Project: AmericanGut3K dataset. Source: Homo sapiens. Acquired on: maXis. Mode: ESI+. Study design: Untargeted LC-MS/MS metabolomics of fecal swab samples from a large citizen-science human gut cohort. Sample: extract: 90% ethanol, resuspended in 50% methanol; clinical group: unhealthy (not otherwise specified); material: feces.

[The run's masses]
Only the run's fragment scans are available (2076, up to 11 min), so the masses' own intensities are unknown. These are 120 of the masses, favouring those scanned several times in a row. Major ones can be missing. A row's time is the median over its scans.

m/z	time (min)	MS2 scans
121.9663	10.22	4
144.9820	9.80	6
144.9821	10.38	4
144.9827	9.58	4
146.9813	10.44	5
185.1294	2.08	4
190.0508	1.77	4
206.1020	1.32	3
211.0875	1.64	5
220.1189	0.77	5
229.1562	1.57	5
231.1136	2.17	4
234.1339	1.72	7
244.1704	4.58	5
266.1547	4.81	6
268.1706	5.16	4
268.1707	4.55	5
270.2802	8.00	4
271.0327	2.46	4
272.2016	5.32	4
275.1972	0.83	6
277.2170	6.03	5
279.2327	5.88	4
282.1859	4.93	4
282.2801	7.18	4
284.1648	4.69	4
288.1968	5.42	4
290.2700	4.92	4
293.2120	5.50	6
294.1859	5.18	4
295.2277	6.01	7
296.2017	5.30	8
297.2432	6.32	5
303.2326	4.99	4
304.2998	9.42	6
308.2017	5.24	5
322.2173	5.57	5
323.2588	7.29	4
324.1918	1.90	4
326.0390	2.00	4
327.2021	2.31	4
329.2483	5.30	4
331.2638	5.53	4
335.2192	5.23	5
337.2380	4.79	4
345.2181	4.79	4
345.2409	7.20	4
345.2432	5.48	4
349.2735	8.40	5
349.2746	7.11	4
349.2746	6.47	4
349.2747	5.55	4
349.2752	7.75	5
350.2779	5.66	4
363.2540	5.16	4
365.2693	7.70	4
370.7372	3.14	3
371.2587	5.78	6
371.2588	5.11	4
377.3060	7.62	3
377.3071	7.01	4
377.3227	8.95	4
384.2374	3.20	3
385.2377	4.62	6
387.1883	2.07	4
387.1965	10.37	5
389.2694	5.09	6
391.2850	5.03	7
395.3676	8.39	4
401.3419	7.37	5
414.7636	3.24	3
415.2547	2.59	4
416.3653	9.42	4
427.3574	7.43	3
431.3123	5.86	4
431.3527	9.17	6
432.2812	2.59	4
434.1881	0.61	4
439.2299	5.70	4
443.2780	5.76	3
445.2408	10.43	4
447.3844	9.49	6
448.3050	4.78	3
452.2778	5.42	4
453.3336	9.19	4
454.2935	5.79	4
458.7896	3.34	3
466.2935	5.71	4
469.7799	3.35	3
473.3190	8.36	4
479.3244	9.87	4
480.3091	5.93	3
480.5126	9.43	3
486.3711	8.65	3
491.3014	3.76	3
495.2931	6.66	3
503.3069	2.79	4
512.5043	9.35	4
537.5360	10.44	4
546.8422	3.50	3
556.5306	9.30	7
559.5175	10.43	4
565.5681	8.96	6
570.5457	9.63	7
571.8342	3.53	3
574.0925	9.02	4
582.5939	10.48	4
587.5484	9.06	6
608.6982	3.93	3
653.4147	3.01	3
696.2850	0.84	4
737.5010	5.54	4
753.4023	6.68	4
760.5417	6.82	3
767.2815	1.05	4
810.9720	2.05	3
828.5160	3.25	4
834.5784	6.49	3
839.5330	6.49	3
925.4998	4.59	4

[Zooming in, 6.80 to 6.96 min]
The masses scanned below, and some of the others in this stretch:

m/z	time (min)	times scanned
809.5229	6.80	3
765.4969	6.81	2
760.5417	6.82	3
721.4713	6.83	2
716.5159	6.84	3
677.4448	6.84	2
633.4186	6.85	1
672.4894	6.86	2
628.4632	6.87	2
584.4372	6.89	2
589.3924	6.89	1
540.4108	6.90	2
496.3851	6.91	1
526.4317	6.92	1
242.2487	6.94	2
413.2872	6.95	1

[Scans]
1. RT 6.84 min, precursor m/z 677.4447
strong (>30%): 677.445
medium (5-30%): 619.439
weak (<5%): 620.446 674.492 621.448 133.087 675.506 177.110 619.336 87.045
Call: [M+Na]+ of C33H66O12; a weak lead is CCCCCCCCCCCCCOCCOCCOCCOCCOCCOCCOCCOCCOCCOCC(=O)O or something close to it. This ion alone may not settle the call.
Annotated peaks: 677.445 C33H66NaO12+ precursor | 619.439 C31H64NaO10+ | 87.045 C4H7O2+

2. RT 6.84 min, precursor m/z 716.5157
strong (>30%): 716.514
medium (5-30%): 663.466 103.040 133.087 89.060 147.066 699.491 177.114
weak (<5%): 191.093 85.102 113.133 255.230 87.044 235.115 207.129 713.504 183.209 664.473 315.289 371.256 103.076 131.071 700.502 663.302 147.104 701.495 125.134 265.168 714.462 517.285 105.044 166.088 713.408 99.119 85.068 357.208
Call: C35H74NO13+; most likely C35H70O13 as [M+NH4]+. No structure assigned. Class: Carboxylic acids and derivatives.
Annotated peaks: 716.514 C35H74NO13+ precursor | 699.491 C35H71O13+ | 517.285 C22H45O13+ | 357.208 C22H29O4+ | 315.289 C19H39O3+ | 191.093 C8H15O5+ | 147.066 C6H11O4+ | 131.071 C6H11O3+ | 125.134 C9H17+ | 113.133 C8H17+ | 103.076 C5H11O2+ | 103.040 C4H7O3+ | 89.060 C4H9O2+ | 87.044 C4H7O2+ | 85.102 C6H13+
Chance of each structure for C35H70O13 [M+NH4]+: CCCCCCCCCCCCCOCCOCCOCCOCCOCCOCCOCCOCCOCCOCCOCC(=O)O (0.49) | other (0.51)

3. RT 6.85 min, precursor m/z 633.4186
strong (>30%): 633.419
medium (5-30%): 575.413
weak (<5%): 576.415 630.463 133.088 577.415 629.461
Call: Likely CCCCCCCCCCCCCOCCOCCOCCOCCOCCOCCOCCOCCOCC(=O)O or a close isomer (C31H62O11, [M+Na]+). This scan alone may not settle the call.
Annotated peaks: 633.419 C31H62NaO11+ precursor | 575.413 C29H60NaO9+

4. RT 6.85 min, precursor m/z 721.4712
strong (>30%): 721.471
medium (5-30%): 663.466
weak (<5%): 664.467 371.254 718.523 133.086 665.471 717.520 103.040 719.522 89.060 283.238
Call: Appears at about the same time as scan 2, and the two masses fit one molecule, C35H70O13, as [M+NH4]+ there and [M+Na]+ here. Likely CCCCCCCCCCCCCOCCOCCOCCOCCOCCOCCOCCOCCOCCOCCOCC(=O)O or a close isomer (C35H70O13, [M+Na]+).
Annotated peaks: 721.471 C35H70NaO13+ precursor | 663.466 C33H68NaO11+ | 103.040 C4H7O3+ | 89.060 C4H9O2+

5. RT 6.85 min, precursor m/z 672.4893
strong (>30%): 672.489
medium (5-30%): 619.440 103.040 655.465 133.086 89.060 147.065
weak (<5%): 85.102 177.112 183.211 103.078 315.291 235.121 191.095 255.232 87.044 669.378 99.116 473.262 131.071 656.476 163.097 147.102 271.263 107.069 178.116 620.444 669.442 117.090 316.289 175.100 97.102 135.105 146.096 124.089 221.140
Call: Elutes with scan 1, and together they fit one molecule, C33H66O12, as [M+Na]+ there and [M+NH4]+ here. That would make the ion C33H70NO12+.
Annotated peaks: 672.489 C33H70NO12+ precursor | 655.465 C33H67O12+ | 473.262 C20H41O12+ | 315.291 C19H39O3+ | 271.263 C17H35O2+ | 255.232 C16H31O2+ | 221.140 C10H21O5+ | 183.211 C13H27+ | 163.097 C7H15O4+ | 147.102 C7H15O3+ | 147.065 C6H11O4+ | 131.071 C6H11O3+ | 103.040 C4H7O3+ | 97.102 C7H13+ | 89.060 C4H9O2+ | 87.044 C4H7O2+ | 85.102 C6H13+

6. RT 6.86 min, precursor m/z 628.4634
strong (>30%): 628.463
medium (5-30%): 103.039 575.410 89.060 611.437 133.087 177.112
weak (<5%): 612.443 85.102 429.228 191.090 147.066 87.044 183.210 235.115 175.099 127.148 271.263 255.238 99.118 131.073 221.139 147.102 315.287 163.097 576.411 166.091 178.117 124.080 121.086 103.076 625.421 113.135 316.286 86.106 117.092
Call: Comes out with scan 3, and together they fit one molecule, C31H62O11, as [M+Na]+ there and [M+NH4]+ here. [M+NH4]+ of C31H62O11; a weak lead is CCCCCCCCCCCCCOCCOCCOCCOCCOCCOCCOCCOCCOCC(=O)O or something close to it. Class: Carboxylic acids and derivatives.
Annotated peaks: 628.463 C31H66NO11+ precursor | 611.437 C31H63O11+ | 316.286 C18H38NO3+ | 271.263 C17H35O2+ | 221.139 C10H21O5+ | 175.099 C11H13NO+• | 163.097 C7H15O4+ | 147.102 C7H15O3+ | 147.066 C6H11O4+ | 127.148 C9H19+ | 121.086 C5H13O3+ | 117.092 C6H13O2+ | 103.076 C5H11O2+ | 103.039 C4H7O3+ | 99.118 C7H15+ | 89.060 C4H9O2+ | 87.044 C4H7O2+ | 85.102 C6H13+

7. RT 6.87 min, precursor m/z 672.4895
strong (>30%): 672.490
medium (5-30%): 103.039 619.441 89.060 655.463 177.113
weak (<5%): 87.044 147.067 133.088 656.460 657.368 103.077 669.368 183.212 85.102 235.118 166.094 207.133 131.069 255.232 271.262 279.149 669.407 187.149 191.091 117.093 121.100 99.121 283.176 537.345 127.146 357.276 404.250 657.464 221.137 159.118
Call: Comes out with scan 1, and the two masses fit one molecule, C33H66O12, as [M+Na]+ there and [M+NH4]+ here. [M+NH4]+ of C33H66O12; a weak lead is CCCCCCCCCCCCCOCCOCCOCCOCCOCCOCCOCCOCCOCCOCC(=O)O or something close to it.
Annotated peaks: 672.490 C33H70NO12+ precursor | 656.460 C32H66NO12+ | 655.463 C33H67O12+ | 619.441 C33H63O10+ | 283.176 C12H27O7+ | 255.232 C16H31O2+ | 235.118 C10H19O6+ | 191.091 C8H15O5+ | 187.149 C14H19+ | 183.212 C13H27+ | 159.118 C12H15+ | 103.077 C5H11O2+ | 103.039 C4H7O3+ | 89.060 C4H9O2+ | 87.044 C4H7O2+ | 85.102 C6H13+

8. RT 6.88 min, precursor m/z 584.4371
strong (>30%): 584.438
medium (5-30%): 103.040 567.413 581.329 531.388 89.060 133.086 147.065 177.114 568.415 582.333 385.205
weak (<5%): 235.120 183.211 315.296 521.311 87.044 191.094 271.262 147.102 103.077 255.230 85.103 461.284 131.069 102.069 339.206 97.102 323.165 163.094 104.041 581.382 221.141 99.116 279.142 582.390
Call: [M+NH4]+ of C29H58O10; a weak lead is CCCCCCCCCCCCCOCCOCCOCCOCCOCCOCCOCCOCC(=O)O or something close to it. This scan alone may not settle the call.
Annotated peaks: 584.438 C29H62NO10+ precursor | 567.413 C29H59O10+ | 531.388 C29H55O8+ | 235.120 C10H19O6+ | 221.141 C10H21O5+ | 191.094 C11H13NO2+• | 183.211 C13H27+ | 147.102 C7H15O3+ | 147.065 C6H11O4+ | 103.077 C5H11O2+ | 103.040 C4H7O3+ | 97.102 C7H13+ | 89.060 C4H9O2+ | 87.044 C4H7O2+

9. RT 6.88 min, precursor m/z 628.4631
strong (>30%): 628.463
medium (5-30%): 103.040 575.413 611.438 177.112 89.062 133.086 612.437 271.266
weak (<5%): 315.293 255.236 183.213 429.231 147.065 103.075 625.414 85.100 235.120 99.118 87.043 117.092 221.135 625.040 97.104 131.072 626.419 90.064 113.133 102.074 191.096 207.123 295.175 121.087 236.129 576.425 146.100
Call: Comes out with scan 3, and together they fit one molecule, C31H62O11, as [M+Na]+ there and [M+NH4]+ here. So this ion is probably C31H66NO11+.
Annotated peaks: 628.463 C31H66NO11+ precursor | 612.437 C30H62NO11+ | 611.438 C31H63O11+ | 315.293 C22H37N+• | 295.175 C13H27O7+ | 271.266 C17H35O2+ | 236.129 C13H18NO3+ | 235.120 C10H19O6+ | 207.123 C9H19O5+ | 147.065 C6H11O4+ | 131.072 C6H11O3+ | 121.087 C5H13O3+ | 117.092 C6H13O2+ | 113.133 C8H17+ | 103.075 C5H11O2+ | 103.040 C4H7O3+ | 99.118 C7H15+

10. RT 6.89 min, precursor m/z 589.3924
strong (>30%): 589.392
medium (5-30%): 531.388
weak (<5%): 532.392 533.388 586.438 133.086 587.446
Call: Comes out with scan 8, and the two masses fit one molecule, C29H58O10, as [M+NH4]+ there and [M+Na]+ here. [M+Na]+ of C29H58O10; a weak lead is CCCCCCCCCCCCCOCCOCCOCCOCCOCCOCCOCCOCC(=O)O or something close to it. This ion alone may not settle the call.
Annotated peaks: 589.392 C29H58NaO10+ precursor | 531.388 C27H56NaO8+

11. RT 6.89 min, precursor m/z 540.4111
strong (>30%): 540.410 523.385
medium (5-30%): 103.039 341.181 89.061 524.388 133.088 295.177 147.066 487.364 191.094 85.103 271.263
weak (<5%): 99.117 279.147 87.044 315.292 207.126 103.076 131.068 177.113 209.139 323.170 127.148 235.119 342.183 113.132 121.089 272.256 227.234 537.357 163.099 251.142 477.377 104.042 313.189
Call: C27H58NO9+; most likely C27H54O9 as [M+NH4]+. No structure assigned.
Annotated peaks: 540.410 C27H58NO9+ precursor | 523.385 C27H55O9+ | 487.364 C27H51O7+ | 341.181 C14H29O9+ | 315.292 C19H39O3+ | 295.177 C13H27O7+ | 271.263 C17H35O2+ | 235.119 C10H19O6+ | 209.139 C9H21O5+ | 191.094 C11H13NO2+• | 147.066 C6H11O4+ | 127.148 C9H19+ | 113.132 C8H17+ | 103.076 C5H11O2+ | 103.039 C4H7O3+ | 99.117 C7H15+ | 89.061 C4H9O2+ | 87.044 C4H7O2+
Chance of each structure for C27H54O9 [M+NH4]+: CCCCCCCCCCCCCOCCOCCOCCOCCOCCOCCOCC(=O)O (0.44) | other (0.56)

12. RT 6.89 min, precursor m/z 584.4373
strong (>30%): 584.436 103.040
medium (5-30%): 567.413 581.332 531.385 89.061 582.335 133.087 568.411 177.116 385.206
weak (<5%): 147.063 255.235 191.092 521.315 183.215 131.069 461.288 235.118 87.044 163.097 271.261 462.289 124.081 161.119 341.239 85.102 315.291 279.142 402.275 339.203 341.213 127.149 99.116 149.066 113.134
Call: Best ion formula, uncertain: C29H62NO10+.
Annotated peaks: 584.436 C29H62NO10+ precursor | 568.411 C28H58NO10+ | 567.413 C29H59O10+ | 385.206 C16H33O10+ | 339.203 C15H31O8+ | 315.291 C19H39O3+ | 255.235 C16H31O2+ | 235.118 C10H19O6+ | 191.092 C8H15O5+ | 163.097 C7H15O4+ | 161.119 C8H17O3+ | 127.149 C9H19+ | 113.134 C8H17+ | 103.040 C4H7O3+ | 99.116 C7H15+ | 89.061 C4H9O2+ | 87.044 C4H7O2+ | 85.102 C6H13+

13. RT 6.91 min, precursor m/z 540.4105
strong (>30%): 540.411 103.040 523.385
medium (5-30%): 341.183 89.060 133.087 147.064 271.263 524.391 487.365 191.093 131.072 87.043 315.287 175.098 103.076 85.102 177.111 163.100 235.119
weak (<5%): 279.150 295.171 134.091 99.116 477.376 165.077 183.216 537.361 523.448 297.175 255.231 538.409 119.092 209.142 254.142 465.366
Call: C27H58NO9+; most likely C27H54O9 as [M+NH4]+. No structure assigned. Class: Carboxylic acids and derivatives.
Annotated peaks: 523.385 C27H55O9+ | 487.365 C27H51O7+ | 341.183 C14H29O9+ | 271.263 C17H35O2+ | 235.119 C10H19O6+ | 191.093 C8H15O5+ | 175.098 C8H15O4+ | 165.077 C6H13O5+ | 131.072 C6H11O3+ | 103.076 C5H11O2+ | 103.040 C4H7O3+ | 99.116 C7H15+ | 89.060 C4H9O2+ | 87.043 C4H7O2+ | 85.102 C6H13+
Chance of each structure for C27H54O9 [M+NH4]+: CCCCCCCCCCCCCOCCOCCOCCOCCOCCOCCOCC(=O)O (0.44) | other (0.56)

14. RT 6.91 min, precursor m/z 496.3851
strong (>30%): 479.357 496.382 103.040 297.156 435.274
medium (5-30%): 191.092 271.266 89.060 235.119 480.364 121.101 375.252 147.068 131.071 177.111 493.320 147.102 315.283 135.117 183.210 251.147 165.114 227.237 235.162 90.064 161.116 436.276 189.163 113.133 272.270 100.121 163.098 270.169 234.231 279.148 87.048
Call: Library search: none. Ranked ion formulas (unconfirmed): C25H54NO8+, score 0.72. If right, neutral C25H50O8, [M+NH4]+. Under C25H54NO8+: assigned ions: 479.357 C25H51O8+, 297.156 C12H25O8+, 271.266 C17H35O2+, 235.119 C10H19O6+, 227.237 C15H31O+, 191.092 C8H15O5+, 163.098 C7H15O4+, 147.102 C7H15O3+, 135.117 C10H15+, 131.071 C6H11O3+, 121.101 C9H13+, 113.133 C8H17+, 103.040 C4H7O3+, 89.060 C4H9O2+.

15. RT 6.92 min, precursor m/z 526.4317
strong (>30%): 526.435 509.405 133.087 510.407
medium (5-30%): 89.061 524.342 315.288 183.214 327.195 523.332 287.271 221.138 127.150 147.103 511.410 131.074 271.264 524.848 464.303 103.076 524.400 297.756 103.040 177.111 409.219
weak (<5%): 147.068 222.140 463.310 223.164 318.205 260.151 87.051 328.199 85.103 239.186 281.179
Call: C27H60NO8+; most likely C27H56O8 as [M+NH4]+. No structure assigned. This scan alone may not settle the call.
Annotated peaks: 526.435 C27H60NO8+ precursor | 509.405 C27H57O8+ | 271.264 C17H35O2+ | 260.151 C12H22NO5+ | 147.103 C7H15O3+ | 127.150 C9H19+ | 103.076 C5H11O2+ | 103.040 C4H7O3+ | 85.103 C6H13+
Chance of each structure for C27H56O8 [M+NH4]+: CCCCCCCCCCCCCOCCOCCOCCOCCOCCOCCOCCO (0.18) | CC(C)CCCCCCCCCCOCCOCCOCCOCCOCCOCCOCCO (0.13) | other (0.69)

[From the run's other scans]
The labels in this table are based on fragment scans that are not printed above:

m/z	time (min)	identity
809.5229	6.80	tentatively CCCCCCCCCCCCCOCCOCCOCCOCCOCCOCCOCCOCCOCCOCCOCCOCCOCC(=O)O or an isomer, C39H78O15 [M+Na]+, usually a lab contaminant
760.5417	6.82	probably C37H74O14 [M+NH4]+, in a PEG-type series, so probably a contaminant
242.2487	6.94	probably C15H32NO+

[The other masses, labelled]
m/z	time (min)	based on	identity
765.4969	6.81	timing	probably [M+Na]+ of the molecule that gives 760.5417 (C37H74O14), in a PEG-type series, so probably a contaminant
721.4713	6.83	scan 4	likely CCCCCCCCCCCCCOCCOCCOCCOCCOCCOCCOCCOCCOCCOCCOCC(=O)O or an isomer, C35H70O13 [M+Na]+, usually a lab contaminant
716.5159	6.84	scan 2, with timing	probably [M+NH4]+ of the molecule that gives 721.4713 (C35H70O13), usually a lab contaminant
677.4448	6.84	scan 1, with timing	probably [M+Na]+ of the molecule that gives 672.4894 (C33H66O12), usually a lab contaminant
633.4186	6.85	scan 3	likely CCCCCCCCCCCCCOCCOCCOCCOCCOCCOCCOCCOCCOCC(=O)O or an isomer, C31H62O11 [M+Na]+, usually a lab contaminant
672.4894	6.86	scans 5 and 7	tentatively CCCCCCCCCCCCCOCCOCCOCCOCCOCCOCCOCCOCCOCCOCC(=O)O or an isomer, C33H66O12 [M+NH4]+, usually a lab contaminant
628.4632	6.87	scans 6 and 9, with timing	probably [M+NH4]+ of the molecule that gives 633.4186 (C31H62O11), usually a lab contaminant
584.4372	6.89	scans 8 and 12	tentatively CCCCCCCCCCCCCOCCOCCOCCOCCOCCOCCOCCOCC(=O)O or an isomer, C29H58O10 [M+NH4]+, usually a lab contaminant
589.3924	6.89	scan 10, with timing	probably [M+Na]+ of the molecule that gives 584.4372 (tentatively CCCCCCCCCCCCCOCCOCCOCCOCCOCCOCCOCCOCC(=O)O or an isomer), usually a lab contaminant
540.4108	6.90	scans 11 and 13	probably C27H54O9 [M+NH4]+, in a PEG-type series, so probably a contaminant
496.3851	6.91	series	probably a PEG-type polymer or detergent, in a series with steps of C2H4O
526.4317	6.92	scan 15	probably C27H56O8 [M+NH4]+
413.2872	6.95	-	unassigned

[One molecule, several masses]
- At 6.82 min, 2 masses probably come from one molecule, C37H74O14, in a PEG-type series, so probably a contaminant: 760.5417 [M+NH4]+ and 765.4969 [M+Na]+.
- At 6.83 min, 2 masses probably come from one molecule, likely CCCCCCCCCCCCCOCCOCCOCCOCCOCCOCCOCCOCCOCCOCCOCC(=O)O or an isomer (C35H70O13), usually a lab contaminant: 721.4713 [M+Na]+ and 716.5159 [M+NH4]+.
- At 6.85 min, 2 masses probably come from one molecule, likely CCCCCCCCCCCCCOCCOCCOCCOCCOCCOCCOCCOCCOCC(=O)O or an isomer (C31H62O11), usually a lab contaminant: 633.4186 [M+Na]+ and 628.4632 [M+NH4]+.
- At 6.86 min, 2 masses probably come from one molecule, tentatively CCCCCCCCCCCCCOCCOCCOCCOCCOCCOCCOCCOCCOCCOCC(=O)O or an isomer (C33H66O12), usually a lab contaminant: 672.4894 [M+NH4]+ and 677.4448 [M+Na]+.
- At 6.89 min, 2 masses probably come from one molecule, tentatively CCCCCCCCCCCCCOCCOCCOCCOCCOCCOCCOCCOCC(=O)O or an isomer (C29H58O10), usually a lab contaminant: 584.4372 [M+NH4]+ and 589.3924 [M+Na]+.